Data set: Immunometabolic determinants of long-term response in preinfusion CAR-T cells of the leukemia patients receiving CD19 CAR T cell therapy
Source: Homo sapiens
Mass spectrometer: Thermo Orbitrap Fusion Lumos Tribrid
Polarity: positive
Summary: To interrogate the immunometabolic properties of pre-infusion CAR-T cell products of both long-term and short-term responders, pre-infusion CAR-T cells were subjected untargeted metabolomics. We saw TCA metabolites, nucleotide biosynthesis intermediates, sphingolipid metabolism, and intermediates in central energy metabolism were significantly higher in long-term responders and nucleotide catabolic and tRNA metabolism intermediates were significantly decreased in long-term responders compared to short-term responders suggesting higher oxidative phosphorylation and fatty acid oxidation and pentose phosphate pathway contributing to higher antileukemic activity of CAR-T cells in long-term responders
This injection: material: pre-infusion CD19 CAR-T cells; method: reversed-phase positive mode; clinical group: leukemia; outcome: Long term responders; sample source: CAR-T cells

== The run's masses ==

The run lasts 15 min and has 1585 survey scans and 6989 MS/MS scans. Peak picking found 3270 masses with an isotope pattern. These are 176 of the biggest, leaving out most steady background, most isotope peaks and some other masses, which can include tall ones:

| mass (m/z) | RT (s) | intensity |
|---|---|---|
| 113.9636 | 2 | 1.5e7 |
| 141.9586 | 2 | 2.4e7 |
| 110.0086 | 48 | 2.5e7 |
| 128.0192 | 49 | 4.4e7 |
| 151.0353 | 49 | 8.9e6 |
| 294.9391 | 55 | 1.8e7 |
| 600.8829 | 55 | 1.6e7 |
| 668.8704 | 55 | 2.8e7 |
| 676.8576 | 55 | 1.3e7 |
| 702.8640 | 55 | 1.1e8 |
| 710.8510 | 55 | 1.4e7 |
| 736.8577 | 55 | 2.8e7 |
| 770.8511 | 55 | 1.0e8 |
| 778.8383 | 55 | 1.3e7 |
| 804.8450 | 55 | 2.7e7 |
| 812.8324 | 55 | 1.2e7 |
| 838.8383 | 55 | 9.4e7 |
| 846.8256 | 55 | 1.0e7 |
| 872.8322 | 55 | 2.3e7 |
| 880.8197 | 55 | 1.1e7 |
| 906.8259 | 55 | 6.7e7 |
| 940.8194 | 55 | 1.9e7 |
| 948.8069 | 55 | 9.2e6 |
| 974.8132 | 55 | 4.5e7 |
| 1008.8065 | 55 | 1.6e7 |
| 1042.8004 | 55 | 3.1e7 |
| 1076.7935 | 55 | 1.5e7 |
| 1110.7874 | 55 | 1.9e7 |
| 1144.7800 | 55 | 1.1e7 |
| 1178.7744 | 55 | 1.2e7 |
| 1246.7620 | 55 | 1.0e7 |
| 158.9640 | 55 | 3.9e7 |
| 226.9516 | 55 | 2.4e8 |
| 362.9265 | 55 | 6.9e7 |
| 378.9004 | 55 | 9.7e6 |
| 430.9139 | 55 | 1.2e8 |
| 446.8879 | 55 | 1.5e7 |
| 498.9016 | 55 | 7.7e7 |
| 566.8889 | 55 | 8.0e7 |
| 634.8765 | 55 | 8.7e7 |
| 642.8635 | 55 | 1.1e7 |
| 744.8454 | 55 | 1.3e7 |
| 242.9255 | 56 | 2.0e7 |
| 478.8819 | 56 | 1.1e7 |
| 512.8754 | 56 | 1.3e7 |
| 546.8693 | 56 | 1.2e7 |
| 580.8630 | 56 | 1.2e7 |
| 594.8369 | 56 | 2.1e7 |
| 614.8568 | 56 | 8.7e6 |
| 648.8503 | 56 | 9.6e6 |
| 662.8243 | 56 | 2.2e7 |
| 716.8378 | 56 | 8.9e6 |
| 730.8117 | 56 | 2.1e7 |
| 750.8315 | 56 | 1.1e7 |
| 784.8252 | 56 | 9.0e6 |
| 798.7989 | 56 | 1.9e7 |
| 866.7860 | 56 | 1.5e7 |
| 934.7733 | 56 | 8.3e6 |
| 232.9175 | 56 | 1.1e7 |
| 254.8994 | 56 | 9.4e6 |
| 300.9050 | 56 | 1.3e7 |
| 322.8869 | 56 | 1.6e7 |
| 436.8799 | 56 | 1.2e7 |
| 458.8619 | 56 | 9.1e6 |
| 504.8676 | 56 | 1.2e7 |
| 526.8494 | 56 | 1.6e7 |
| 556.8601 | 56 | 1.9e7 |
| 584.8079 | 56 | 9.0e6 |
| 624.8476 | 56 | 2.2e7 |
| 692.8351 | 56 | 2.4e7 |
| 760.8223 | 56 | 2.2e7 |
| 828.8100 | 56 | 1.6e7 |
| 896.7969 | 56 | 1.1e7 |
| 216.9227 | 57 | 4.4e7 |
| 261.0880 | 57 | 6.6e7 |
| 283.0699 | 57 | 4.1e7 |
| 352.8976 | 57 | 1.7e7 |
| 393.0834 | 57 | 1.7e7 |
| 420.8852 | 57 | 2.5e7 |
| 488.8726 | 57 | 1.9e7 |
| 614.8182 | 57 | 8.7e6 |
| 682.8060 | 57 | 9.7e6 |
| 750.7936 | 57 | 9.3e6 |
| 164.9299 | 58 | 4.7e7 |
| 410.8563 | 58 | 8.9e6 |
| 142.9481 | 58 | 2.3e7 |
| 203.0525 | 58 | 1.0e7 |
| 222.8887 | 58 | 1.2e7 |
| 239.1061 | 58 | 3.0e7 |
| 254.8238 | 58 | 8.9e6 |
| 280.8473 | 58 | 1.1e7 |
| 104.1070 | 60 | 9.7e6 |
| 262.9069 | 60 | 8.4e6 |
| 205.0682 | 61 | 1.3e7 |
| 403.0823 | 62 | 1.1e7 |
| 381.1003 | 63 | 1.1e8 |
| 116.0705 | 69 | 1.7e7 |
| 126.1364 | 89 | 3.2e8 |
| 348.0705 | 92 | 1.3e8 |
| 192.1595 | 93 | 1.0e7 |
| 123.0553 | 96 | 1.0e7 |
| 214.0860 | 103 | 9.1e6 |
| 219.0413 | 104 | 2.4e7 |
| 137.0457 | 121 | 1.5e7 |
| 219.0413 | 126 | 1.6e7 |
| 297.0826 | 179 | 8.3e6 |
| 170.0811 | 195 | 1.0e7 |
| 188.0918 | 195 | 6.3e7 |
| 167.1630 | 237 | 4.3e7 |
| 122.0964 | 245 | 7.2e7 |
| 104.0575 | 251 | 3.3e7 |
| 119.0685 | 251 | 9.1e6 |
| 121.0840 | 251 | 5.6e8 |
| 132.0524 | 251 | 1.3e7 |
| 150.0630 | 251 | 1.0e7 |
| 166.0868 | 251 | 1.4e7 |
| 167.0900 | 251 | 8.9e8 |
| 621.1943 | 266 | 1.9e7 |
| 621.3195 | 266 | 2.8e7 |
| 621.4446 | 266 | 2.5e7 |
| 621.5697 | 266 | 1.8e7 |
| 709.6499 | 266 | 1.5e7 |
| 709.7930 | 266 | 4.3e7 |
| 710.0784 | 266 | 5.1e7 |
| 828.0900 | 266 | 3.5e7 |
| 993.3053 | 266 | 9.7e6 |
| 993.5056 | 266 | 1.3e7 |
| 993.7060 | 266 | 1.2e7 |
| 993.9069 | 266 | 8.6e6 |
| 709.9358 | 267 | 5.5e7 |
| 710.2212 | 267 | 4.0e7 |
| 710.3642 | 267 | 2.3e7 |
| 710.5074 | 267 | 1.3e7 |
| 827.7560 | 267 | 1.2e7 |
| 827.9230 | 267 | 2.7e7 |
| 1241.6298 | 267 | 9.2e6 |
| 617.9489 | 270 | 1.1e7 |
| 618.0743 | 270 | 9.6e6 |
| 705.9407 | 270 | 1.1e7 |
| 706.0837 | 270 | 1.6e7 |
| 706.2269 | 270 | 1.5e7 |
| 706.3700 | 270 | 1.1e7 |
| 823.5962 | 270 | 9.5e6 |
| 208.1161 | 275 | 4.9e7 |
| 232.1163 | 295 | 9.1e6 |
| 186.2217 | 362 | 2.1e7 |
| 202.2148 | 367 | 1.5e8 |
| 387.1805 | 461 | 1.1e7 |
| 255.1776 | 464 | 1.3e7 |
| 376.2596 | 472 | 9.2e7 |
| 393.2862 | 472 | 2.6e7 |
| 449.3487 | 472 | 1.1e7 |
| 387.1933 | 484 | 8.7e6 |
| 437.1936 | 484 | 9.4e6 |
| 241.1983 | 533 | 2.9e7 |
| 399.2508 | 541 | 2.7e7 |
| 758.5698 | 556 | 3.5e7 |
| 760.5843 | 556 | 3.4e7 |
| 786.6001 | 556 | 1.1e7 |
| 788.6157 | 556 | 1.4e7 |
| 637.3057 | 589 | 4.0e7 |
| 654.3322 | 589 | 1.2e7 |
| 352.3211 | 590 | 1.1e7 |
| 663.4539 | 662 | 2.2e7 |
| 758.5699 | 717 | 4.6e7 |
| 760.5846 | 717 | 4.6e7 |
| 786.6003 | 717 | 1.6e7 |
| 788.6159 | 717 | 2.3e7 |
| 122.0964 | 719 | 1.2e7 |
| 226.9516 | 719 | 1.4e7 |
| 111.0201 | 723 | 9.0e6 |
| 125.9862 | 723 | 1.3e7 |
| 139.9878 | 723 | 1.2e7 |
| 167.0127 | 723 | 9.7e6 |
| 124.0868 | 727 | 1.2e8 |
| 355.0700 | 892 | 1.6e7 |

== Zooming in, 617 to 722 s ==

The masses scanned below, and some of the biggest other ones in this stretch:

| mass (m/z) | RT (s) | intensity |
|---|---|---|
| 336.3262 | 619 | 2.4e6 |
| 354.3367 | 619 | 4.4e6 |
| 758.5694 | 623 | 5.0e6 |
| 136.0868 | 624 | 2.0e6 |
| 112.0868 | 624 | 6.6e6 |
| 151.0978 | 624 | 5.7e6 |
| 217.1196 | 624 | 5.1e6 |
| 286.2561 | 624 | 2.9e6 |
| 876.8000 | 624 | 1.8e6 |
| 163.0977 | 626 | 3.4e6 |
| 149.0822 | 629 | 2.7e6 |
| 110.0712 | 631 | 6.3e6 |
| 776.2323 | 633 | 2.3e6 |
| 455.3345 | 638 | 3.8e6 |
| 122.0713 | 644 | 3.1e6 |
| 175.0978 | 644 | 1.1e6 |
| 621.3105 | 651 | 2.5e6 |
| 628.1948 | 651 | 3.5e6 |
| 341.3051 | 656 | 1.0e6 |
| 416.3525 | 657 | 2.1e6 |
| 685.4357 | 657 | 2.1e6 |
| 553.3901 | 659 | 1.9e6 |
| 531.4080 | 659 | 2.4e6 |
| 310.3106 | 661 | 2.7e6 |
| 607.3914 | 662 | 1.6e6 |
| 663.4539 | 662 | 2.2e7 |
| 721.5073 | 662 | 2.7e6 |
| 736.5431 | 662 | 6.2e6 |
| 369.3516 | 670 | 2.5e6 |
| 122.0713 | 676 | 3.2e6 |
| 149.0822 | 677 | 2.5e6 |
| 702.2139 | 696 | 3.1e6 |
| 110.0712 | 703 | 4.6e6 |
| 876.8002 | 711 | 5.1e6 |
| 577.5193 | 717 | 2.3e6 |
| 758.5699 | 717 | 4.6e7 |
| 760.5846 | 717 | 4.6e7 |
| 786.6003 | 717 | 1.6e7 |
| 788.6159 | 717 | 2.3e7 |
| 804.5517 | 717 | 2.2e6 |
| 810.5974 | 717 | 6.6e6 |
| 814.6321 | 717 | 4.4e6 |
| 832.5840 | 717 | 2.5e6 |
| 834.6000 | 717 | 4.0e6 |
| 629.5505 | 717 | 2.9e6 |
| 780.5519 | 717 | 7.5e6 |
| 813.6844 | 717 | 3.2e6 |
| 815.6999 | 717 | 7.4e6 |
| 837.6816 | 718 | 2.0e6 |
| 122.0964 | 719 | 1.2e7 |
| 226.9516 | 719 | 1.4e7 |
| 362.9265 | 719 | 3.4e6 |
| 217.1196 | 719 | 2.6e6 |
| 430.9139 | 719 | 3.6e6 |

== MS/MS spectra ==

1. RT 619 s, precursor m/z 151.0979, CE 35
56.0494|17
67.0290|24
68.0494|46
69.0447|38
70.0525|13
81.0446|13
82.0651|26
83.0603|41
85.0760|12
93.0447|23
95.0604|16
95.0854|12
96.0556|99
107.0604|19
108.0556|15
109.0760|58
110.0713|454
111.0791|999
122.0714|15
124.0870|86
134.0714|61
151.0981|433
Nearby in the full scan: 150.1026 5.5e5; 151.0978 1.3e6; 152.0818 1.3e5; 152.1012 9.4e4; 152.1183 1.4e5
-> Ion formula C7H11N4+; adduct and structure open. Confidence 0.99.
Peak assignments: 68.0494 C4H6N+ (loss of C3H5N3); 83.0603 C4H7N2+ (loss of C3H4N2); 96.0556 C4H6N3+ (loss of C3H5N); 109.0760 C6H9N2+ (loss of CH2N2); 110.0713 C5H8N3+ (loss of C2H3N); 124.0870 C6H10N3+ (loss of HCN); 134.0714 C7H8N3+ (loss of NH3); 151.0981 precursor

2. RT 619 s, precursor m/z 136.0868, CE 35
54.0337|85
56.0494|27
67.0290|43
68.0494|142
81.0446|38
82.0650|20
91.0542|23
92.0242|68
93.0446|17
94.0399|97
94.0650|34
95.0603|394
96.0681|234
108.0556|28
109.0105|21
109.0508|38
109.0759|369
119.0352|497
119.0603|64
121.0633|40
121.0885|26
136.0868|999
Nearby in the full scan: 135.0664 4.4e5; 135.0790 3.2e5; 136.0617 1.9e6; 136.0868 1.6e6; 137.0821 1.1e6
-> Ion formula C7H10N3+; adduct and structure open. Confidence 0.99. The spectrum may be mixed.
Peak assignments: 54.0337 C3H4N+ (loss of C4H6N2); 56.0494 C3H6N+ (loss of C4H4N2); 67.0290 C3H3N2+ (loss of C4H7N); 68.0494 C4H6N+ (loss of C3H4N2); 81.0446 C4H5N2+ (loss of C3H5N); 82.0650 C5H8N+ (loss of C2H2N2); 92.0242 C4H2N3+ (loss of C3H8); 94.0399 C4H4N3+ (loss of C3H6); 94.0650 C6H8N+ (loss of CH2N2); 95.0603 C5H7N2+ (loss of C2H3N); 108.0556 C5H6N3+ (loss of C2H4); 109.0759 C6H9N2+ (loss of HCN); 119.0603 C7H7N2+ (loss of NH3); 136.0868 precursor

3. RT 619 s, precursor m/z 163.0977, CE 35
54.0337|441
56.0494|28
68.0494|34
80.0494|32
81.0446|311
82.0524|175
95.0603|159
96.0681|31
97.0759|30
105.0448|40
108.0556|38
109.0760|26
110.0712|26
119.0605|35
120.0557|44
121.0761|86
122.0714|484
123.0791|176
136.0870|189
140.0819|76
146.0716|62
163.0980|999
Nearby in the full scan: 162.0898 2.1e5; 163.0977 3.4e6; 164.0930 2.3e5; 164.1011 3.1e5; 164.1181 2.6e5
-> Ion formula C8H11N4+; adduct and structure open. Confidence 1.00.
Peak assignments: 54.0337 C3H4N+; 56.0494 C3H6N+; 68.0494 C4H6N+ (loss of C4H5N3); 80.0494 C5H6N+ (loss of C3H5N3); 81.0446 C4H5N2+ (loss of C4H6N2); 95.0603 C5H7N2+ (loss of C3H4N2); 97.0759 C5H9N2+ (loss of C3H2N2); 105.0448 C6H5N2+ (loss of C2H6N2); 108.0556 C5H6N3+ (loss of C3H5N); 109.0760 C6H9N2+ (loss of C2H2N2); 110.0712 C5H8N3+ (loss of C3H3N); 119.0605 C7H7N2+ (loss of CH4N2); 120.0557 C6H6N3+ (loss of C2H5N); 121.0761 C7H9N2+ (loss of CH2N2); 122.0714 C6H8N3+ (loss of C2H3N); 123.0791 C6H9N3+•; 136.0870 C7H10N3+ (loss of HCN); 146.0716 C8H8N3+ (loss of NH3); 163.0980 precursor

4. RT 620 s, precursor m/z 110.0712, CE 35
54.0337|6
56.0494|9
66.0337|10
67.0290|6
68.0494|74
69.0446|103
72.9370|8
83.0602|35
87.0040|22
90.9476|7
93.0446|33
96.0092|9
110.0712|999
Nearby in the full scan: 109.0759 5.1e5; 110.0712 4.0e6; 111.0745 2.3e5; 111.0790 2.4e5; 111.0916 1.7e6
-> Ion formula C5H8N3+; adduct and structure open. Confidence 1.00.
Peak assignments: 54.0337 C3H4N+ (loss of C2H4N2); 56.0494 C3H6N+ (loss of C2H2N2); 66.0337 C4H4N+ (loss of CH4N2); 67.0290 C3H3N2+ (loss of C2H5N); 68.0494 C4H6N+ (loss of CH2N2); 69.0446 C3H5N2+ (loss of C2H3N); 83.0602 C4H7N2+ (loss of HCN); 93.0446 C5H5N2+ (loss of NH3); 110.0712 precursor

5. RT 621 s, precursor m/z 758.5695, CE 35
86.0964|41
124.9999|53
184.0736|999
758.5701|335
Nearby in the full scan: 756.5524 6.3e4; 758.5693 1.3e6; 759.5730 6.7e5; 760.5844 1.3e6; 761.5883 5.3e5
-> [M+H]+ of PC 34:2, C42H80NO8P. Confidence 0.99.
Peak assignments: 86.0964 C5H12N+; 124.9999 C2H6O4P+; 184.0736 C5H15NO4P+; 758.5701 precursor

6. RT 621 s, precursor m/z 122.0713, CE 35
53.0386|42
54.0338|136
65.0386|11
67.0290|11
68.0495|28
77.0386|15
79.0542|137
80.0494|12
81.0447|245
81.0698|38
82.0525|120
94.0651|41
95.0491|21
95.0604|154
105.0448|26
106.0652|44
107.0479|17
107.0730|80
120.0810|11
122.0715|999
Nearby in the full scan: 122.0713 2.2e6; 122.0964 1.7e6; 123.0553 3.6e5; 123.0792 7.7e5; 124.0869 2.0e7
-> Ion formula C6H8N3+; adduct and structure open. Confidence 1.00. Likely class: Azoles.
Peak assignments: 53.0386 C4H5+ (loss of C2H3N3); 54.0338 C3H4N+ (loss of C3H4N2); 65.0386 C5H5+ (loss of CH3N3); 67.0290 C3H3N2+ (loss of C3H5N); 68.0495 C4H6N+ (loss of C2H2N2); 80.0494 C5H6N+ (loss of CH2N2); 81.0447 C4H5N2+ (loss of C2H3N); 95.0604 C5H7N2+ (loss of HCN); 105.0448 C6H5N2+ (loss of NH3); 122.0715 precursor

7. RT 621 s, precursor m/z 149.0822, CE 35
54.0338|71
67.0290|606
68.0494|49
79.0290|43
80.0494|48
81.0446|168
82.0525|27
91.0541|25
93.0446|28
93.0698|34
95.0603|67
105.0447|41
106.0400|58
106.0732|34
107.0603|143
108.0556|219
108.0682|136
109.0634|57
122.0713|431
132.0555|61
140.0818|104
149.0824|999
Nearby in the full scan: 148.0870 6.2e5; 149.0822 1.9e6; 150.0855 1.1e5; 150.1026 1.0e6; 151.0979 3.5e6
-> Ion formula C7H9N4+; adduct and structure open. Confidence 1.00.
Peak assignments: 54.0338 C3H4N+ (loss of C4H5N3); 67.0290 C3H3N2+ (loss of C4H6N2); 68.0494 C4H6N+ (loss of C3H3N3); 79.0290 C4H3N2+ (loss of C3H6N2); 80.0494 C5H6N+ (loss of C2H3N3); 81.0446 C4H5N2+ (loss of C3H4N2); 93.0446 C5H5N2+ (loss of C2H4N2); 95.0603 C5H7N2+ (loss of C2H2N2); 105.0447 C6H5N2+ (loss of CH4N2); 106.0400 C5H4N3+ (loss of C2H5N); 107.0603 C6H7N2+ (loss of CH2N2); 108.0556 C5H6N3+ (loss of C2H3N); 108.0682 C6H8N2+•; 122.0713 C6H8N3+ (loss of HCN); 132.0555 C7H6N3+ (loss of NH3); 149.0824 precursor

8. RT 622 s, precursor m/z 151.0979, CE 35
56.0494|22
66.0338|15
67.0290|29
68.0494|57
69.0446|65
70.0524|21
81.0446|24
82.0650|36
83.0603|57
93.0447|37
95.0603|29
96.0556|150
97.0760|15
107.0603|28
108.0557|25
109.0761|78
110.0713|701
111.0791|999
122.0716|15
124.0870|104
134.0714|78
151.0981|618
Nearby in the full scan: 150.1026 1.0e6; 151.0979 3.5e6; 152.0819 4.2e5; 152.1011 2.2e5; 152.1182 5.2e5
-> Ion formula C7H11N4+; adduct and structure open. Confidence 0.99.
Peak assignments: 68.0494 C4H6N+ (loss of C3H5N3); 69.0446 C3H5N2+ (loss of C4H6N2); 83.0603 C4H7N2+ (loss of C3H4N2); 96.0556 C4H6N3+ (loss of C3H5N); 109.0761 C6H9N2+ (loss of CH2N2); 110.0713 C5H8N3+ (loss of C2H3N); 124.0870 C6H10N3+ (loss of HCN); 134.0714 C7H8N3+ (loss of NH3); 151.0981 precursor

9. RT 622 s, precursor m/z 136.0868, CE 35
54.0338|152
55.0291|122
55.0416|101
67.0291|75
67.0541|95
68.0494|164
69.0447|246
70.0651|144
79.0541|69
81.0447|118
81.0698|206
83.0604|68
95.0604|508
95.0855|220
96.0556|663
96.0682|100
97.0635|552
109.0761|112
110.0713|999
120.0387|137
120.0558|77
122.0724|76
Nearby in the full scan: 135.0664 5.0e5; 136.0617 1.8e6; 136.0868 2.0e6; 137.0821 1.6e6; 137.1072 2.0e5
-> Ion formula C7H10N3+; adduct and structure open. May be an in-source fragment. Confidence 0.93.
Peak assignments: 54.0338 C3H4N+ (loss of C4H6N2); 55.0291 C2H3N2+ (loss of C5H7N); 67.0291 C3H3N2+ (loss of C4H7N); 67.0541 C5H7+ (loss of C2H3N3); 68.0494 C4H6N+ (loss of C3H4N2); 69.0447 C3H5N2+ (loss of C4H5N); 70.0651 C4H8N+ (loss of C3H2N2); 79.0541 C6H7+ (loss of CH3N3); 81.0447 C4H5N2+ (loss of C3H5N); 81.0698 C6H9+ (loss of CHN3); 83.0604 C4H7N2+ (loss of C3H3N); 95.0604 C5H7N2+ (loss of C2H3N); 96.0556 C4H6N3+ (loss of C3H4); 109.0761 C6H9N2+ (loss of HCN); 110.0713 C5H8N3+ (loss of C2H2); 120.0558 C6H6N3+ (loss of CH4)

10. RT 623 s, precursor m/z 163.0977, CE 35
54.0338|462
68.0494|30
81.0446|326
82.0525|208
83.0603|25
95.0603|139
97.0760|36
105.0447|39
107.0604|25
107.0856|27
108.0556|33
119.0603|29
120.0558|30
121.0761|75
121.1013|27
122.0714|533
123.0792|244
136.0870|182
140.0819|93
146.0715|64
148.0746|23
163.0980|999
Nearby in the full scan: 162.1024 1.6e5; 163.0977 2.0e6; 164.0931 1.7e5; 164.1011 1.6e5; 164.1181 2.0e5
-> Ion formula C8H11N4+; adduct and structure open. Confidence 1.00.
Peak assignments: 54.0338 C3H4N+; 68.0494 C4H6N+ (loss of C4H5N3); 81.0446 C4H5N2+ (loss of C4H6N2); 83.0603 C4H7N2+ (loss of C4H4N2); 95.0603 C5H7N2+ (loss of C3H4N2); 97.0760 C5H9N2+ (loss of C3H2N2); 105.0447 C6H5N2+ (loss of C2H6N2); 107.0604 C6H7N2+ (loss of C2H4N2); 108.0556 C5H6N3+ (loss of C3H5N); 119.0603 C7H7N2+ (loss of CH4N2); 120.0558 C6H6N3+ (loss of C2H5N); 121.0761 C7H9N2+ (loss of CH2N2); 122.0714 C6H8N3+ (loss of C2H3N); 123.0792 C6H9N3+•; 136.0870 C7H10N3+ (loss of HCN); 146.0715 C8H8N3+ (loss of NH3); 163.0980 precursor

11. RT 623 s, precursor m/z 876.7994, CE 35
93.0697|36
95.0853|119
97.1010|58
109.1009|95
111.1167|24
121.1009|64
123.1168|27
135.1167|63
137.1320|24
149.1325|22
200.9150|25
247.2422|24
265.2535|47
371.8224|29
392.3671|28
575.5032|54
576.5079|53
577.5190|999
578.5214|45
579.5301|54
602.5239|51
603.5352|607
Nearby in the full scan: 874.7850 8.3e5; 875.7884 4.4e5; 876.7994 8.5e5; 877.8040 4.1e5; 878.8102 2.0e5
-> [M+NH4]+ of TG 52:2, C55H102O6 (rule-based lipid annotation). Only the total of carbons and double bonds is known.
Peak assignments: 95.0853 C7H11+; 97.1010 C7H13+; 109.1009 C8H13+; 121.1009 C9H13+; 135.1167 C10H15+; 265.2535 C18H33O+; 575.5032 C37H67O4+; 577.5190 C37H69O4+; 603.5352 C39H71O4+

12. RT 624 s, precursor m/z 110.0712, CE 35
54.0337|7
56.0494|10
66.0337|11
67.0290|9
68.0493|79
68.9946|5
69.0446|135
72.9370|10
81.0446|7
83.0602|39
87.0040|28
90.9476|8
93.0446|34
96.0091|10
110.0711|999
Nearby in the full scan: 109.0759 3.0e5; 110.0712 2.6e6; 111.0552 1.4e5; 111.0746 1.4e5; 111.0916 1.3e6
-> Ion formula C5H8N3+; adduct and structure open. Confidence 1.00.
Peak assignments: 54.0337 C3H4N+ (loss of C2H4N2); 56.0494 C3H6N+ (loss of C2H2N2); 66.0337 C4H4N+ (loss of CH4N2); 67.0290 C3H3N2+ (loss of C2H5N); 68.0493 C4H6N+ (loss of CH2N2); 69.0446 C3H5N2+ (loss of C2H3N); 81.0446 C4H5N2+ (loss of CH3N); 83.0602 C4H7N2+ (loss of HCN); 93.0446 C5H5N2+ (loss of NH3); 110.0711 precursor

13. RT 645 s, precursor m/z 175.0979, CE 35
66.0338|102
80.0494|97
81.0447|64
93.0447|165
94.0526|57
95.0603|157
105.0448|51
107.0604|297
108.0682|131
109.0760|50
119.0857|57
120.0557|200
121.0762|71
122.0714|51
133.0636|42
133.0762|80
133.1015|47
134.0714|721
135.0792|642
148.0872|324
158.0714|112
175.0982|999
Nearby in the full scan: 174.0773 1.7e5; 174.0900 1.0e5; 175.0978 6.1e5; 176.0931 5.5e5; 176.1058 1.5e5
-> Ion formula C9H11N4+; adduct and structure open. Confidence 0.97.
Peak assignments: 66.0338 C4H4N+; 80.0494 C5H6N+ (loss of C4H5N3); 81.0447 C4H5N2+ (loss of C5H6N2); 93.0447 C5H5N2+ (loss of C4H6N2); 95.0603 C5H7N2+ (loss of C4H4N2); 105.0448 C6H5N2+ (loss of C3H6N2); 107.0604 C6H7N2+ (loss of C3H4N2); 108.0682 C6H8N2+•; 109.0760 C6H9N2+ (loss of C3H2N2); 120.0557 C6H6N3+ (loss of C3H5N); 121.0762 C7H9N2+ (loss of C2H2N2); 122.0714 C6H8N3+ (loss of C3H3N); 133.0762 C8H9N2+ (loss of CH2N2); 134.0714 C7H8N3+ (loss of C2H3N); 135.0792 C7H9N3+•; 148.0872 C8H10N3+ (loss of HCN); 158.0714 C9H8N3+ (loss of NH3); 175.0982 precursor

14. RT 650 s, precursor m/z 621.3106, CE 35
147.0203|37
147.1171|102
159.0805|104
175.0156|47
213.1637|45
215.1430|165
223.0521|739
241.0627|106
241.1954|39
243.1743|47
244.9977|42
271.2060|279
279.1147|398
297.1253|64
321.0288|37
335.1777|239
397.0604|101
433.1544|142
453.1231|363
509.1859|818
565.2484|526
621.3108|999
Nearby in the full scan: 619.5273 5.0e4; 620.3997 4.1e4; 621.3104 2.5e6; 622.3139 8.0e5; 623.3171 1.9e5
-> C33H51O7P2+; most likely C33H50O7P2 as [M+H]+. No structure assigned. Confidence 0.95. Likely class: Benzene and substituted derivatives.
Peak assignments: 147.0203 C5H8O3P+; 147.1171 C11H15+; 159.0805 C11H11O+; 175.0156 C6H8O4P+; 213.1637 C16H21+; 215.1430 C15H19O+; 223.0521 C11H12O3P+; 241.0627 C11H14O4P+; 241.1954 C18H25+; 243.1743 C17H23O+; 244.9977 C5H11O7P2+; 271.2060 C19H27O+; 279.1147 C15H20O3P+; 297.1253 C15H22O4P+; 321.0288 C11H15O7P2+; 335.1777 C19H28O3P+; 397.0604 C17H19O7P2+; 433.1544 C19H31O7P2+; 453.1231 C21H27O7P2+; 509.1859 C25H35O7P2+; 565.2484 C29H43O7P2+ (loss of C4H8); 621.3108 precursor

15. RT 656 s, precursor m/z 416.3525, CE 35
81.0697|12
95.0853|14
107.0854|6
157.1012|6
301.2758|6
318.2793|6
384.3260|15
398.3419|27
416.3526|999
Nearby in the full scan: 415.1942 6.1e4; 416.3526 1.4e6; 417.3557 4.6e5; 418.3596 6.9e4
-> Ion formula C27H46NO2+; adduct and structure open. Confidence 1.00.
Candidates for C27H45NO2 [M+H]+, with the chance of each: Hupehenine, CC1CCC2C(C)C3CCC4C(CC5C4CC(O)C4CC(O)CCC45C)C3CN2C1, p=0.12; CC1=C2CC3C(CCC4CC(C)CCC43C)C2CCCC2C(CC(C)CN2O)OC1, p=0.07; CC1CCC2C(C)C3CCC4C(CC5C4CCC4CC(O)CCC45C)C3C[N+]2([O-])C1 (in silico), p=0.07; CC(C)CCCC(C)C1CCC2C3CC(=NO)C4=CC(O)CCC4(C)C3CCC12C, p=0.06; COC1CCC2(C)C(CCC3C4CCCC5NCC(C)CC5OCC(C)=C4CC32)C1, p=0.04; none of these, p=0.64
Peak assignments: 81.0697 C6H9+; 95.0853 C7H11+; 107.0854 C8H11+; 157.1012 C12H13+; 301.2758 C21H35N+•; 318.2793 C21H36NO+ (loss of C6H10O); 384.3260 C26H42NO+ (loss of CH4O); 398.3419 C27H44NO+ (loss of H2O); 416.3526 precursor

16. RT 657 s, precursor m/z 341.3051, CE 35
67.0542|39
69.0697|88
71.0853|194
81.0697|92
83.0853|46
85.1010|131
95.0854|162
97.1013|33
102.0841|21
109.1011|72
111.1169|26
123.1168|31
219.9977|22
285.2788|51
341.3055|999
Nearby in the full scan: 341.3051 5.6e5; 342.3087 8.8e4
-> Ion formula C21H41O3+; adduct and structure open. Confidence 1.00. Likely class: Glycerolipids. May be an in-source fragment.
Peak assignments: 67.0542 C5H7+; 69.0697 C5H9+; 71.0853 C5H11+; 81.0697 C6H9+; 83.0853 C6H11+; 85.1010 C6H13+; 95.0854 C7H11+; 97.1013 C7H13+; 109.1011 C8H13+; 111.1169 C8H15+; 123.1168 C9H15+; 285.2788 C18H37O2+ (loss of C3H4O); 341.3055 precursor

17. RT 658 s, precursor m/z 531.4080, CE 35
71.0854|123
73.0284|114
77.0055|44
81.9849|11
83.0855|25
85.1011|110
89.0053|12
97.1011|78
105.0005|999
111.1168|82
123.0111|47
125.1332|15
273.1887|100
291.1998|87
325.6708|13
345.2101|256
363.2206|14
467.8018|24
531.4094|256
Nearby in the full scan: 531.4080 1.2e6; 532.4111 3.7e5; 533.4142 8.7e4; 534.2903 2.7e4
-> C30H59O5S+; most likely C30H58O5S as [M+H]+. No structure assigned. Confidence 0.99.
Candidates for C30H58O5S [M+H]+, with the chance of each: Didodecyl 3,3'-sulphinylbispropionate, CCCCCCCCCCCCOC(=O)CC[S+]([O-])CCC(=O)OCCCCCCCCCCCC, p=0.44; CCCCCCCCCCCCOC(=O)CCSCCC(=O)OCCCCCCC(O)CCCCC, p=0.04; CCCCCCCCCCCCOC(=O)CCSCC(O)C(=O)OCCCCCCCCCCCC, p=0.03; CCCCCCCCCCCCOC(=O)CCSCCC(=O)OCCCCCCCCCCCCO (in silico), p=0.03; none of these, p=0.46
Peak assignments: 71.0854 C5H11+; 73.0284 C3H5O2+; 77.0055 C2H5OS+; 85.1011 C6H13+; 97.1011 C7H13+; 105.0005 C3H5O2S+; 111.1168 C8H15+; 123.0111 C3H7O3S+; 273.1887 C15H29O2S+; 291.1998 C15H31O3S+; 345.2101 C18H33O4S+; 531.4094 precursor

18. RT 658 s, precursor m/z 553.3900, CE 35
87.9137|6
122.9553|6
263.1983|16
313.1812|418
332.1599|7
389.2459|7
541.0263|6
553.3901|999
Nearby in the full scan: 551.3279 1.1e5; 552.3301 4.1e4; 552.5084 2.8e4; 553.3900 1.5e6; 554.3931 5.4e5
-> Comes out with scan 17, and together they fit one molecule, C30H58O5S, as [M+H]+ there and [M+Na]+ here. That would make the ion C30H58NaO5S+.
Peak assignments: 313.1812 C15H30NaO3S+; 553.3901 precursor

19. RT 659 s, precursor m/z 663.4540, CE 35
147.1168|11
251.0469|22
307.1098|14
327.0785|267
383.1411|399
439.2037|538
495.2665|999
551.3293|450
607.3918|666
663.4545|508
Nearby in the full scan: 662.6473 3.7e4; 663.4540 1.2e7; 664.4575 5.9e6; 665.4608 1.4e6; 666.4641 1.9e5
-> [M+H]+, C42H63O4P, CC(C)(C)c1ccc(OP(=O)(Oc2ccc(C(C)(C)C)cc2C(C)(C)C)Oc2ccc(C(C)(C)C)cc2C(C)(C)C)c(C(C)(C)C)c1, Tris(2,4-di-tert-butylphenyl)phosphate [level 2]. (Organic acids and derivatives / Organic phosphoric acids and derivatives).
Peak assignments: 383.1411 C22H24O4P+; 439.2037 C26H32O4P+; 495.2665 C30H40O4P+; 551.3293 C34H48O4P+; 607.3918 C38H56O4P+ (loss of C4H8); 663.4545 precursor

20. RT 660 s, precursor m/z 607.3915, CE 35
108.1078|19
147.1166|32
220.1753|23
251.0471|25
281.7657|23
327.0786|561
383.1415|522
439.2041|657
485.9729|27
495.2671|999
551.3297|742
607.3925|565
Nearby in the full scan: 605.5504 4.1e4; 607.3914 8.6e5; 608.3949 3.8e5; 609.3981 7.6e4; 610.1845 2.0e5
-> Appears at about the same time as scan 19, which has this ion among its fragments, so it may be a piece broken off in the ion source. Going by this scan only: C38H56O4P+; most likely C38H55O4P as [M+H]+. No structure assigned. Confidence 0.97. Likely class: Organic phosphoric acids and derivatives.
Candidates for C38H55O4P [M+H]+, with the chance of each: CC(C)(C)c1ccc(OP(=O)(Oc2ccc(C(C)(C)C)cc2C(C)(C)C)Oc2ccc(C(C)(C)C)cc2C(C)(C)C)cc1 (in silico), p=0.15; (2-tert-butylphenyl) bis(2,4-ditert-butylphenyl) phosphate, CC(C)(C)c1ccc(OP(=O)(Oc2ccccc2C(C)(C)C)Oc2ccc(C(C)(C)C)cc2C(C)(C)C)c(C(C)(C)C)c1, p=0.14; none of these, p=0.71
Peak assignments: 327.0786 C18H16O4P+; 383.1415 C22H24O4P+; 439.2041 C26H32O4P+; 495.2671 C30H40O4P+; 551.3297 C34H48O4P+ (loss of C4H8); 607.3925 precursor

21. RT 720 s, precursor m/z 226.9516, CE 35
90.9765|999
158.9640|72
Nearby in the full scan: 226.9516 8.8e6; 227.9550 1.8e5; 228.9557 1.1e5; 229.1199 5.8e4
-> Reads as salt cluster ion. Confidence 0.97.

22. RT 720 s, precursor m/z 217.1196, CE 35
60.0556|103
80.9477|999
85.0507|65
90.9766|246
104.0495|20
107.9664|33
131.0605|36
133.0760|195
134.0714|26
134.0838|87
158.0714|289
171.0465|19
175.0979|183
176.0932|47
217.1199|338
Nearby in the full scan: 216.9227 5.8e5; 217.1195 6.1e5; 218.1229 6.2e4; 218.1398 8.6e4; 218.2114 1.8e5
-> Ion formula C10H13N6+; adduct and structure open. A better scan would help confirm this. Some main peaks are unassigned, so the spectrum may be mixed.

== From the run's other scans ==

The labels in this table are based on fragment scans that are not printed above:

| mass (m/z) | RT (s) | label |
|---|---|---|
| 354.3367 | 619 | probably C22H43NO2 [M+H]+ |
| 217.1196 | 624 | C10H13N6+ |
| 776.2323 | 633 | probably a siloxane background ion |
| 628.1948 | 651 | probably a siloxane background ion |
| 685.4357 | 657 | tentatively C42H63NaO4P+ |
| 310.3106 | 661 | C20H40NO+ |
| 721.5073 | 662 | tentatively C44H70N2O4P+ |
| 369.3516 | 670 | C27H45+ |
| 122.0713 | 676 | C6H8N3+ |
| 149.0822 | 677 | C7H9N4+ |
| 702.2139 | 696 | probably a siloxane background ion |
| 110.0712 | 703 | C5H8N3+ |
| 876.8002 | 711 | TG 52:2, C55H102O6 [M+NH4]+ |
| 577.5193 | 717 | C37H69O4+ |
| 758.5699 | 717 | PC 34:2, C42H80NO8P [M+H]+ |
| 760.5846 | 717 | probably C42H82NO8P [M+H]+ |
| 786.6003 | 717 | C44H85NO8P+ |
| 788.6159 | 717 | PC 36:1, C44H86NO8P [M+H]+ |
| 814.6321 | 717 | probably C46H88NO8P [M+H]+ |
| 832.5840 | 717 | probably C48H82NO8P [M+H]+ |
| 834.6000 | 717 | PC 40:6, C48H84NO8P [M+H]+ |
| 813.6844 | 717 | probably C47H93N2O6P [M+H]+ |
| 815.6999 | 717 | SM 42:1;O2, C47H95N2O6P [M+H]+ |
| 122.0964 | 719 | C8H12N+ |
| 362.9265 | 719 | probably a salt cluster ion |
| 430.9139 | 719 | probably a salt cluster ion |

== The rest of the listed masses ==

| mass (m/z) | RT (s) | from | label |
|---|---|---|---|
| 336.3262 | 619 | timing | probably [M+H-H2O]+ of the molecule that gives 354.3367 (C22H43NO2) |
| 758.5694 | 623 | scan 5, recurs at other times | PC 34:2, C42H80NO8P [M+H]+ (perhaps background, or a peak's tail) |
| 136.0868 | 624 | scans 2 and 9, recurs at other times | C7H10N3+ (the spectrum may be mixed) (perhaps background, or a peak's tail) |
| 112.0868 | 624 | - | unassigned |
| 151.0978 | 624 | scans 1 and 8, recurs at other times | C7H11N4+ (perhaps background, or a peak's tail) |
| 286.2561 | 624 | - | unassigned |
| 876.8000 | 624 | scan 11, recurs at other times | TG 52:2, C55H102O6 [M+NH4]+ (perhaps background, or a peak's tail) |
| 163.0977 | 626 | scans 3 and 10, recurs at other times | C8H11N4+ (perhaps background, or a peak's tail) |
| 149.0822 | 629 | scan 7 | C7H9N4+ |
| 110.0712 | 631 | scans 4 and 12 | C5H8N3+ |
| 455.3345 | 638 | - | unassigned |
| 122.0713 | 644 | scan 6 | C6H8N3+ |
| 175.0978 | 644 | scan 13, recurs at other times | C9H11N4+ (perhaps background, or a peak's tail) |
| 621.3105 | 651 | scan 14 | probably C33H50O7P2 [M+H]+ |
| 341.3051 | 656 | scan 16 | C21H41O3+ |
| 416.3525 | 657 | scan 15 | C27H46NO2+ |
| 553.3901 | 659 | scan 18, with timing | probably [M+Na]+ of the molecule that gives 531.4080 (C30H58O5S) |
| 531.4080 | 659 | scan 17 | probably C30H58O5S [M+H]+ |
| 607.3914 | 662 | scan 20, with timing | C38H56O4P+, probably an in-source fragment of the molecule that gives 663.4539 (putatively Tris(2,4-di-tert-butylphenyl)phosphate), usually a lab contaminant |
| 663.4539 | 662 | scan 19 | putatively Tris(2,4-di-tert-butylphenyl)phosphate, C42H63O4P [M+H]+, usually a lab contaminant |
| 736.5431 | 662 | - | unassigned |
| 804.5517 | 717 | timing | probably [M+2Na-H]+ of the molecule that gives 760.5846 (C42H82NO8P) |
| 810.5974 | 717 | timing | probably [M+Na]+ of the molecule that gives 788.6159 (PC 36:1) |
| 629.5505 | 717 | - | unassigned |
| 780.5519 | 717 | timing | probably [M+Na]+ of the molecule that gives 758.5699 (PC 34:2) |
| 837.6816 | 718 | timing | probably [M+Na]+ of the molecule that gives 815.6999 (SM 42:1;O2) |
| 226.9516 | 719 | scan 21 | probably a salt cluster ion |
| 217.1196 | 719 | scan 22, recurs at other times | probably C10H13N6+ (the spectrum may be mixed) (perhaps background, or a peak's tail) |

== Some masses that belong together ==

- At 619 s, 2 masses probably come from one molecule, C22H43NO2: 354.3367 [M+H]+ and 336.3262 [M+H-H2O]+.
- At 659 s, 2 masses probably come from one molecule, C30H58O5S: 531.4080 [M+H]+ and 553.3901 [M+Na]+.
- At 662 s, 2 masses probably come from one molecule, putatively Tris(2,4-di-tert-butylphenyl)phosphate (C42H63O4P), usually a lab contaminant: 663.4539 [M+H]+ and 607.3914 fragment.
- At 717 s, 2 masses probably come from one molecule, PC 34:2 (C42H80NO8P): 758.5699 [M+H]+ and 780.5519 [M+Na]+.
- At 717 s, 2 masses probably come from one molecule, PC 36:1 (C44H86NO8P): 788.6159 [M+H]+ and 810.5974 [M+Na]+.
- At 717 s, 2 masses probably come from one molecule, C42H82NO8P: 760.5846 [M+H]+ and 804.5517 [M+2Na-H]+.
- At 717 s, 2 masses probably come from one molecule, SM 42:1;O2 (C47H95N2O6P): 815.6999 [M+H]+ and 837.6816 [M+Na]+.